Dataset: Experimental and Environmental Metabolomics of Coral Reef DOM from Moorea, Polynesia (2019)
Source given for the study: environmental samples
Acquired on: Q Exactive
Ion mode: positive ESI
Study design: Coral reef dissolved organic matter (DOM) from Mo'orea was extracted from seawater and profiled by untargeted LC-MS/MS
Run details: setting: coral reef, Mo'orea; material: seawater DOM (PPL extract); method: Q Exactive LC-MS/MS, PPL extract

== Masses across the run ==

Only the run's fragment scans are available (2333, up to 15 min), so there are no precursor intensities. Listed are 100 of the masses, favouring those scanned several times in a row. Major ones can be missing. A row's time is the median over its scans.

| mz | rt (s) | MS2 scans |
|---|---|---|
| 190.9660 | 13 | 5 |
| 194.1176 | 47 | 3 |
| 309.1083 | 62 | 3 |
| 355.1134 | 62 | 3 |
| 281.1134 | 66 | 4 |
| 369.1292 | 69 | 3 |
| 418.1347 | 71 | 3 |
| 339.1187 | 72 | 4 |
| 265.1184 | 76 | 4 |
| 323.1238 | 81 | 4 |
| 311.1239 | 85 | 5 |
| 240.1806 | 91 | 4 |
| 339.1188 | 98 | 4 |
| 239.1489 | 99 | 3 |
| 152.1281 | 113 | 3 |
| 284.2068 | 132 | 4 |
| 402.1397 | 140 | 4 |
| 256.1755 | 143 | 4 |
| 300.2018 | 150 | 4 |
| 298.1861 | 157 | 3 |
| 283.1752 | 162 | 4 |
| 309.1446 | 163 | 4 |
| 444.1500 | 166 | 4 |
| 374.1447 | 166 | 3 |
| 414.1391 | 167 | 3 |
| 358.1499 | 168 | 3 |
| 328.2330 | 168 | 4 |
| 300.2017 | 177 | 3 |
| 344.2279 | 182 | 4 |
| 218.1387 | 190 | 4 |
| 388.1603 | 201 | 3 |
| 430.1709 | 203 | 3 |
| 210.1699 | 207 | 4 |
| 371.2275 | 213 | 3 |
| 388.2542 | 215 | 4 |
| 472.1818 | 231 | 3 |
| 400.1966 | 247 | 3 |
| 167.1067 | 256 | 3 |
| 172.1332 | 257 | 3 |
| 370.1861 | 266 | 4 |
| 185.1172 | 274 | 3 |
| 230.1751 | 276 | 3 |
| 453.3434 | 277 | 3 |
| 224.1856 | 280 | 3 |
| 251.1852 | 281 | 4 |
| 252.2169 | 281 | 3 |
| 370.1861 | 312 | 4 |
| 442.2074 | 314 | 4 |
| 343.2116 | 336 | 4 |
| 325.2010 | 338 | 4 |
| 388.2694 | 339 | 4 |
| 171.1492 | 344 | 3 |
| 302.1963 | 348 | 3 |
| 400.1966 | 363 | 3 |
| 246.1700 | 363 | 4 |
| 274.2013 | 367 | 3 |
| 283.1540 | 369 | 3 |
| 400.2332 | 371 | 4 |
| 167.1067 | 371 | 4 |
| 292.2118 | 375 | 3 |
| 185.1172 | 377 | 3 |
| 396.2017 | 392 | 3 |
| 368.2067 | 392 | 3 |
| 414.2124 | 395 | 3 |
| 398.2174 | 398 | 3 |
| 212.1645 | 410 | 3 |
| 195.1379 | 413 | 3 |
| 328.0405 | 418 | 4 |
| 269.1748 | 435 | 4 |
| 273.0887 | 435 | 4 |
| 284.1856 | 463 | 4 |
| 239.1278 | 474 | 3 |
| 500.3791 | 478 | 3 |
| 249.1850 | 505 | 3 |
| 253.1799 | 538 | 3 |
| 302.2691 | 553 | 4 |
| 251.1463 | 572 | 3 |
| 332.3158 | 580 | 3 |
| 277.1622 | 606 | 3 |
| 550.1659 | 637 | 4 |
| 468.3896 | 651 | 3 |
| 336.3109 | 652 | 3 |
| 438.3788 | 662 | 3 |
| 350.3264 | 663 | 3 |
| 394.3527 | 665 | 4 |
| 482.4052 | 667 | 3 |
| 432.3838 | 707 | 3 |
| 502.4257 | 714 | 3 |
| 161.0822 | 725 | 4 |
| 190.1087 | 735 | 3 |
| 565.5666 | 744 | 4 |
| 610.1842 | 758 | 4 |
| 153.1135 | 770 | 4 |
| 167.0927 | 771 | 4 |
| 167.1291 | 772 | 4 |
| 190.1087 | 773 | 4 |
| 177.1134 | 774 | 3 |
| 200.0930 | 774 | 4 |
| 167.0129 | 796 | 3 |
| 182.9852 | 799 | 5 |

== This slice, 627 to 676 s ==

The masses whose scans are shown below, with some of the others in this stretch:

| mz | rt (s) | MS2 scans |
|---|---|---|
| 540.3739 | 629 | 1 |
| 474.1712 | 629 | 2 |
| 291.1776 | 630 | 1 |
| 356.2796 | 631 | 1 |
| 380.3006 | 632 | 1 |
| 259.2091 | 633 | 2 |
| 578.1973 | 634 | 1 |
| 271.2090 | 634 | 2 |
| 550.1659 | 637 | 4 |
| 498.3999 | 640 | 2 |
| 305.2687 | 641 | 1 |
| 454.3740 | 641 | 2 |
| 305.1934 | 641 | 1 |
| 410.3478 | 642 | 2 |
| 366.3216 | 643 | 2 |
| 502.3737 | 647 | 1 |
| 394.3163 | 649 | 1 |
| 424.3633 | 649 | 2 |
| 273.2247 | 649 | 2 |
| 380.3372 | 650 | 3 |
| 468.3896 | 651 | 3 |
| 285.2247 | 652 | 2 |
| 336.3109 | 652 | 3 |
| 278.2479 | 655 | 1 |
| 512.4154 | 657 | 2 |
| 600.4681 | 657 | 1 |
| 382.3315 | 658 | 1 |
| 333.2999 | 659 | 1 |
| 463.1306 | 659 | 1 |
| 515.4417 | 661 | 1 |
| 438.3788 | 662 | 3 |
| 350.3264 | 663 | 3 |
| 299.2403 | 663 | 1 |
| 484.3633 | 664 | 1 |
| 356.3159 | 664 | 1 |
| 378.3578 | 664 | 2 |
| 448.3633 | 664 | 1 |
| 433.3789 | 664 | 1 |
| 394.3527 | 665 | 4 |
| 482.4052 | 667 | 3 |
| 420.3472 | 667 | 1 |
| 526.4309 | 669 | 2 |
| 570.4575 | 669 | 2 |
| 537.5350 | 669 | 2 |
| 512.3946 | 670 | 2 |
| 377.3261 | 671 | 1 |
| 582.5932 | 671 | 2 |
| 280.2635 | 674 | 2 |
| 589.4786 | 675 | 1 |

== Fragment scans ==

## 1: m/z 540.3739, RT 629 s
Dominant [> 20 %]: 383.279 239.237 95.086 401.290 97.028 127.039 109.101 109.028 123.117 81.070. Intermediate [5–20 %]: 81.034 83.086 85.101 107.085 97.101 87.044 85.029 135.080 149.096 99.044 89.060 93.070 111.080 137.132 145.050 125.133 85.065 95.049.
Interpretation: Tentative composition C26H54NO10+. The call may need more than this one scan.

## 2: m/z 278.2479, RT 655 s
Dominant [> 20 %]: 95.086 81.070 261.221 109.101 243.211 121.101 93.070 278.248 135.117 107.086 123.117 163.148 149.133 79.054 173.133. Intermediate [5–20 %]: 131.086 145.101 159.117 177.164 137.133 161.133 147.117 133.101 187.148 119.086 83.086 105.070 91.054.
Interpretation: Fragments: 95.086 C7H11+, 81.070 C6H9+. Composition C18H32NO+; not identified further.

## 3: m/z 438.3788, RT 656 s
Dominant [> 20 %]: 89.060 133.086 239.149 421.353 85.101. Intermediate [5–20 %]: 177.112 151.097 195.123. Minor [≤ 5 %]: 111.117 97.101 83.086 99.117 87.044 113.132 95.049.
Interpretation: Peaks explained: 421.353 C23H49O6+, 239.149 C10H23O6+, 151.097 C6H15O4+, 85.101 C6H13+. Ion C23H52NO6+, likely [M+NH4]+ of C23H48O6; structure open. Likely class: Organooxygen compounds.

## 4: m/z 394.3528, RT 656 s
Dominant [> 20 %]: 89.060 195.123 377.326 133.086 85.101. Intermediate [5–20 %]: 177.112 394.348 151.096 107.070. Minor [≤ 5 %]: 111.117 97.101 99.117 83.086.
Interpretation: Assigned product ions: 377.326 C21H45O5+, 195.123 C8H19O5+, 151.096 C6H15O4+, 85.101 C6H13+. Ion C21H48NO5+, likely [M+NH4]+ of C21H44O5; structure open. Likely class: Organooxygen compounds.
Ranked candidates for C21H44O5 [M+NH4]+: 2-[2-[2-(2-tridecoxyethoxy)ethoxy]ethoxy]ethanol, CCCCCCCCCCCCCOCCOCCOCCOCCO (0.39); 2-[2-[2-[2-(11-methyldodecoxy)ethoxy]ethoxy]ethoxy]ethanol, CC(C)CCCCCCCCCCOCCOCCOCCOCCO (0.11); CCCCCCCCCC(C)CCOCCOCCOCCOCCO (in silico) (0.03); something else (0.47)

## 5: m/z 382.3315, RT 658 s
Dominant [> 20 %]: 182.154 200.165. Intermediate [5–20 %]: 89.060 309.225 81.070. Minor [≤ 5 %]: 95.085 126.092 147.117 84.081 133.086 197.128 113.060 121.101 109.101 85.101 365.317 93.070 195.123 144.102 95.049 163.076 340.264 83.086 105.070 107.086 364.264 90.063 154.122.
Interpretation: Assigned ions: 200.165 C11H22NO2+, 182.154 C11H20NO+, 126.092 C7H12NO+, 95.085 C7H11+, 81.070 C6H9+. Ion C23H44NO3+, likely [M+H]+ of C23H43NO3; structure open.

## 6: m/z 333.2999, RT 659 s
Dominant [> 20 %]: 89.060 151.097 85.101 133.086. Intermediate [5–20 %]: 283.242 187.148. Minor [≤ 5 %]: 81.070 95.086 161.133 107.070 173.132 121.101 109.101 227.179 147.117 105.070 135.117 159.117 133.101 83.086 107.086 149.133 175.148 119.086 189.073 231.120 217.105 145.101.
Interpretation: Assigned product ions: 151.097 C6H15O4+, 85.101 C6H13+. Composition C19H41O4+; not identified further. Likely class: Organooxygen compounds. Possibly formed in the source.

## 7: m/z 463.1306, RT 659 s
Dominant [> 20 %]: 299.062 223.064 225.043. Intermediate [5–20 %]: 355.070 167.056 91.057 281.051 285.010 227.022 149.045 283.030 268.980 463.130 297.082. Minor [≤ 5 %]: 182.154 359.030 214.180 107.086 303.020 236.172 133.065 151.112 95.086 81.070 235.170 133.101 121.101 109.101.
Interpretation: Assigned product ions: 355.070 C19H10F3N2O2+, 299.062 C16H9F2N2O2+, 91.057 C4H11S+. [M+H-2H2O]+ of C23H25F3N2O5S; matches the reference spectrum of CC1CN(c2ccc(OC(F)(F)F)cc2)CC(C)N1S(=O)(=O)c1cccc2c1CC(C(=O)O)C2.

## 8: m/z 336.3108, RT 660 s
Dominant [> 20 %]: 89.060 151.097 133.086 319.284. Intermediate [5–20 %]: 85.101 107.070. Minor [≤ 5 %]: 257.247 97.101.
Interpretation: Fragments: 319.284 C18H39O4+, 151.097 C6H15O4+, 107.070 C4H11O3+, 85.101 C6H13+. Likely Triethylene Glycol Monododecyl Ether, CCCCCCCCCCCCOCCOCCOCCO or a close isomer (C18H38O4, [M+NH4]+). Likely class: Organooxygen compounds.

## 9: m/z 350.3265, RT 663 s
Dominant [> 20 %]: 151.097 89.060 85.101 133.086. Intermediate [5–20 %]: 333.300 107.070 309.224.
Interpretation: Fragment formulas: 151.097 C6H15O4+, 85.101 C6H13+. Tentatively 2-[2-(2-tridecoxyethoxy)ethoxy]ethanol, CCCCCCCCCCCCCOCCOCCOCCO or a related isomer (C19H40O4, [M+NH4]+). Likely class: Organooxygen compounds.

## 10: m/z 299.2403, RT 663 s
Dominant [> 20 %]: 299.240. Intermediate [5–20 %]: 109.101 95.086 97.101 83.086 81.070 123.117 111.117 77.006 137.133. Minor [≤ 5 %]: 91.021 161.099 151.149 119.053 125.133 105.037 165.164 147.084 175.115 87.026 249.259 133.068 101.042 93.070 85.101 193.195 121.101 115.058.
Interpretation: Peaks explained: 123.117 C9H15+, 109.101 C8H13+, 97.101 C7H13+, 95.086 C7H11+, 83.086 C6H11+, 81.070 C6H9+. Ion C18H35OS+, likely [M+H]+ of C18H34OS; structure open.

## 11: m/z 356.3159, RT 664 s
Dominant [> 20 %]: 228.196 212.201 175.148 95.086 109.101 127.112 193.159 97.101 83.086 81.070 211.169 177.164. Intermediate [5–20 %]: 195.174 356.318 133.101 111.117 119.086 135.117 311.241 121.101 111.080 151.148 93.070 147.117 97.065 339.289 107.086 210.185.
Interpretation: Fragment formulas: 228.196 C13H26NO2+, 212.201 C13H26NO+, 175.148 C13H19+. Composition C21H42NO3+; not identified further.

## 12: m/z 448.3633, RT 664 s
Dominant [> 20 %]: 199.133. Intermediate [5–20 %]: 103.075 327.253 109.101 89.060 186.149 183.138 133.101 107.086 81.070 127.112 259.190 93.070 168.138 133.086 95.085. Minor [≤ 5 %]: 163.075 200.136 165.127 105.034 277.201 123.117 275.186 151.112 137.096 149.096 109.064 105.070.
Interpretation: Ion C24H50NO6+, likely [M+NH4]+ of C24H46O6; structure open. This scan alone may not settle the call.

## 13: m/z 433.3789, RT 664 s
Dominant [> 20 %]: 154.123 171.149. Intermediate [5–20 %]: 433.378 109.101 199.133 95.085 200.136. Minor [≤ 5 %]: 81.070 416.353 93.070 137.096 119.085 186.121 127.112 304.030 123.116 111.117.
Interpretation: Assigned ions: 171.149 C9H19N2O+, 154.123 C9H16NO+, 109.101 C8H13+, 95.085 C7H11+. Composition C27H49N2O2+; not identified further.

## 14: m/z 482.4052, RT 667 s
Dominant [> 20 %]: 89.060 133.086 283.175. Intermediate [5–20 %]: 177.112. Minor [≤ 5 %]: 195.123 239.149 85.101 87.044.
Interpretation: Assigned product ions: 283.175 C12H27O7+, 195.123 C8H19O5+. Ion C25H56NO7+, likely [M+NH4]+ of C25H52O7; structure open. Likely class: Organooxygen compounds.
Ranked candidates for C25H52O7 [M+NH4]+: CCCCCCCCCCCCCOCCOCCOCCOCCOCCOCCO (0.27); CCCCCCCCCCCC(C)OCCOCCOCCOCCOCCOCCO (in silico) (0.08); something else (0.65)

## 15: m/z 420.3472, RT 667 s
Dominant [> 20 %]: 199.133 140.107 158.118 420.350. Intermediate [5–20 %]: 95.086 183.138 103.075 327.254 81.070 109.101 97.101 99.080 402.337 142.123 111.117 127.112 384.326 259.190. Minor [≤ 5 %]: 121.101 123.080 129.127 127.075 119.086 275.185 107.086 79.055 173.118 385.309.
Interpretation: Assigned ions: 199.133 C11H19O3+, 183.138 C11H19O2+, 158.118 C8H16NO2+, 140.107 C8H14NO+, 103.075 C5H11O2+, 95.086 C7H11+. Composition C26H46NO3+; not identified further.

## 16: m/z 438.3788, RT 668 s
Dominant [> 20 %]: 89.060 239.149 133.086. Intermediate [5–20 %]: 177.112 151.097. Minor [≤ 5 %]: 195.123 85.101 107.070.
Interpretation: Assigned product ions: 239.149 C10H23O6+, 195.123 C8H19O5+, 151.097 C6H15O4+, 85.101 C6H13+. Ion C23H52NO6+, likely [M+NH4]+ of C23H48O6; structure open. Likely class: Organooxygen compounds.
Ranked candidates for C23H48O6 [M+NH4]+: 2-[2-[2-[2-(2-tridecoxyethoxy)ethoxy]ethoxy]ethoxy]ethanol, CCCCCCCCCCCCCOCCOCCOCCOCCOCCO (0.20); CCCCCCCCCCCC(C)OCCOCCOCCOCCOCCO (in silico) (0.11); something else (0.69)

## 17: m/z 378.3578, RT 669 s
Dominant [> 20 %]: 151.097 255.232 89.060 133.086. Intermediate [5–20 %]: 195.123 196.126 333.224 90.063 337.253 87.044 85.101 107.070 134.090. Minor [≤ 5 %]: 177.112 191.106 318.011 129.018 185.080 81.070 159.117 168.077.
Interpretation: Fragment formulas: 151.097 C6H15O4+, 107.070 C4H11O3+, 87.044 C4H7O2+, 85.101 C6H13+. Tentatively 2-[2-(2-pentadecoxyethoxy)ethoxy]ethanol, CCCCCCCCCCCCCCCOCCOCCOCCO or a related isomer (C21H44O4, [M+NH4]+).

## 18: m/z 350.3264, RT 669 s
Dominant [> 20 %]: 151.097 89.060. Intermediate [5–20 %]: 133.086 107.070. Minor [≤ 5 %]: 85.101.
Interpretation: Fragments: 151.097 C6H15O4+, 107.070 C4H11O3+, 85.101 C6H13+. Tentatively 2-[2-(2-tridecoxyethoxy)ethoxy]ethanol, CCCCCCCCCCCCCOCCOCCOCCO or a related isomer (C19H40O4, [M+NH4]+). Likely class: Organooxygen compounds.

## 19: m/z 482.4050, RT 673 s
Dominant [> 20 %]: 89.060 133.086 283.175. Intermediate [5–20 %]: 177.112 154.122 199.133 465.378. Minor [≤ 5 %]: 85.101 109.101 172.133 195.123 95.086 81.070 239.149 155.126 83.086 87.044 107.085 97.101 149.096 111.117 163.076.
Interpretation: Assigned product ions: 465.378 C25H53O7+, 283.175 C12H27O7+, 199.133 C11H19O3+, 154.122 C9H16NO+, 85.101 C6H13+. Ion C25H56NO7+, likely [M+NH4]+ of C25H52O7; structure open. Likely class: Organooxygen compounds.
Ranked candidates for C25H52O7 [M+NH4]+: CCCCCCCCCCCCCOCCOCCOCCOCCOCCOCCO (0.28); CCCCCCCCCCCC(C)OCCOCCOCCOCCOCCOCCO (in silico) (0.06); something else (0.66)

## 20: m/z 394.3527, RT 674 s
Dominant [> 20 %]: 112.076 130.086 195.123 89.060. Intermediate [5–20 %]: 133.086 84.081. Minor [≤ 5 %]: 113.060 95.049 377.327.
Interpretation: Tentative composition C21H48NO5+.

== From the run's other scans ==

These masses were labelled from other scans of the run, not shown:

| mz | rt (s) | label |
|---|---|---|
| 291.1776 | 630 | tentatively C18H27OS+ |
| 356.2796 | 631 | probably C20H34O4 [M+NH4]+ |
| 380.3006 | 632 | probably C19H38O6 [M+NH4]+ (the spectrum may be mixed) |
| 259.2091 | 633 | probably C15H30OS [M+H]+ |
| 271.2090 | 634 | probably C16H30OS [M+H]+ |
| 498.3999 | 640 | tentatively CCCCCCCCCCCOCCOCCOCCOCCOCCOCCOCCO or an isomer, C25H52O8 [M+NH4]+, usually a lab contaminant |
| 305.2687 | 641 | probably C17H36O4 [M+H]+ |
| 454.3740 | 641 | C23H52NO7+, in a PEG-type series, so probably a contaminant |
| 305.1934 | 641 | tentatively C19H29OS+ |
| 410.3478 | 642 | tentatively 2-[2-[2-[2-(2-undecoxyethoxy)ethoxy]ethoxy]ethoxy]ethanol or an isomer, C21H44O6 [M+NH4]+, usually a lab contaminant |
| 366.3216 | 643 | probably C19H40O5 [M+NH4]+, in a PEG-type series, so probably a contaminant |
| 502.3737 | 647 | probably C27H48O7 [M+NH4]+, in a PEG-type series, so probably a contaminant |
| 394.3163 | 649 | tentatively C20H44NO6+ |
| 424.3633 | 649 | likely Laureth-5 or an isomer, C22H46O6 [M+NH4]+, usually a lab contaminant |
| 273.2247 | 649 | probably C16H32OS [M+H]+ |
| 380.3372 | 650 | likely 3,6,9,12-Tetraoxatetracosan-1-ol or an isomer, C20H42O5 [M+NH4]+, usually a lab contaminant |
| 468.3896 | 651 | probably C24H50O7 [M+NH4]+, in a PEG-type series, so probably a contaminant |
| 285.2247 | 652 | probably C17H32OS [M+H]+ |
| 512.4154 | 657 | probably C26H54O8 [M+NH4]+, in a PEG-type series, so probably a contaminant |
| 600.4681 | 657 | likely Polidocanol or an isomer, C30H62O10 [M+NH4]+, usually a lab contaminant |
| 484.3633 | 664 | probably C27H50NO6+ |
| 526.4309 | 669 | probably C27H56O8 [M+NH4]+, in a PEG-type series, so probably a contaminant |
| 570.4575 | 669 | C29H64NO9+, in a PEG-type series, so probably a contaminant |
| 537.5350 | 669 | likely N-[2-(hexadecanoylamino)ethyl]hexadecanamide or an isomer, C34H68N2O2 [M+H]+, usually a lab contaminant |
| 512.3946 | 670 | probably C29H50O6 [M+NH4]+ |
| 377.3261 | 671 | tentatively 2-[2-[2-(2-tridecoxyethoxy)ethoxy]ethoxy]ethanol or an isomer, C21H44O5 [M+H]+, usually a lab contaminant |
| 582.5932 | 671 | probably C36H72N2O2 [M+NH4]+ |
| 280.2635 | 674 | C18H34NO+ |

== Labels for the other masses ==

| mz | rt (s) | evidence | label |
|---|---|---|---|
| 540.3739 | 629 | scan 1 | tentatively C26H54NO10+ |
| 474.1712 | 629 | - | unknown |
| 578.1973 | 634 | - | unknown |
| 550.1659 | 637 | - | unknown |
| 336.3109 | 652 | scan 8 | likely Triethylene Glycol Monododecyl Ether or an isomer, C18H38O4 [M+NH4]+, usually a lab contaminant |
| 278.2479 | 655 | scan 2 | C18H32NO+ |
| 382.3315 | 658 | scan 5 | probably C23H43NO3 [M+H]+ |
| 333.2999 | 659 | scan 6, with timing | probably [M+H]+ of the molecule that gives 350.3264 (tentatively 2-[2-(2-tridecoxyethoxy)ethoxy]ethanol or an isomer), usually a lab contaminant |
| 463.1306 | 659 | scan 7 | putatively CC1CN(c2ccc(OC(F)(F)F)cc2)CC(C)N1S(=O)(=O)c1cccc2c1CC(C(=O)O)C2, C23H25F3N2O5S [M+H-2H2O]+ |
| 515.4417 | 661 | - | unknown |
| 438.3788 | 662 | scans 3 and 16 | probably C23H48O6 [M+NH4]+, in a PEG-type series, so probably a contaminant |
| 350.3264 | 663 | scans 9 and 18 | tentatively 2-[2-(2-tridecoxyethoxy)ethoxy]ethanol or an isomer, C19H40O4 [M+NH4]+, usually a lab contaminant |
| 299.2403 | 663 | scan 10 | probably C18H34OS [M+H]+ |
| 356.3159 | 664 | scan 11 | C21H42NO3+ |
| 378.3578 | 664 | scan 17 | tentatively 2-[2-(2-pentadecoxyethoxy)ethoxy]ethanol or an isomer, C21H44O4 [M+NH4]+, usually a lab contaminant |
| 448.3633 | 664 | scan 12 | probably C24H46O6 [M+NH4]+ |
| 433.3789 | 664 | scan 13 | C27H49N2O2+ |
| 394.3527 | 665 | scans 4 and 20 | probably C21H44O5 [M+NH4]+, in a PEG-type series, so probably a contaminant |
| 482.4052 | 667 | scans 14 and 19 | probably C25H52O7 [M+NH4]+, in a PEG-type series, so probably a contaminant |
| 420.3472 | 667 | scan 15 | C26H46NO3+ |
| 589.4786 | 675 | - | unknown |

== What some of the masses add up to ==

- At 663 s, 2 masses probably come from one molecule, tentatively 2-[2-(2-tridecoxyethoxy)ethoxy]ethanol or an isomer (C19H40O4), usually a lab contaminant: 350.3264 [M+NH4]+ and 333.2999 [M+H]+.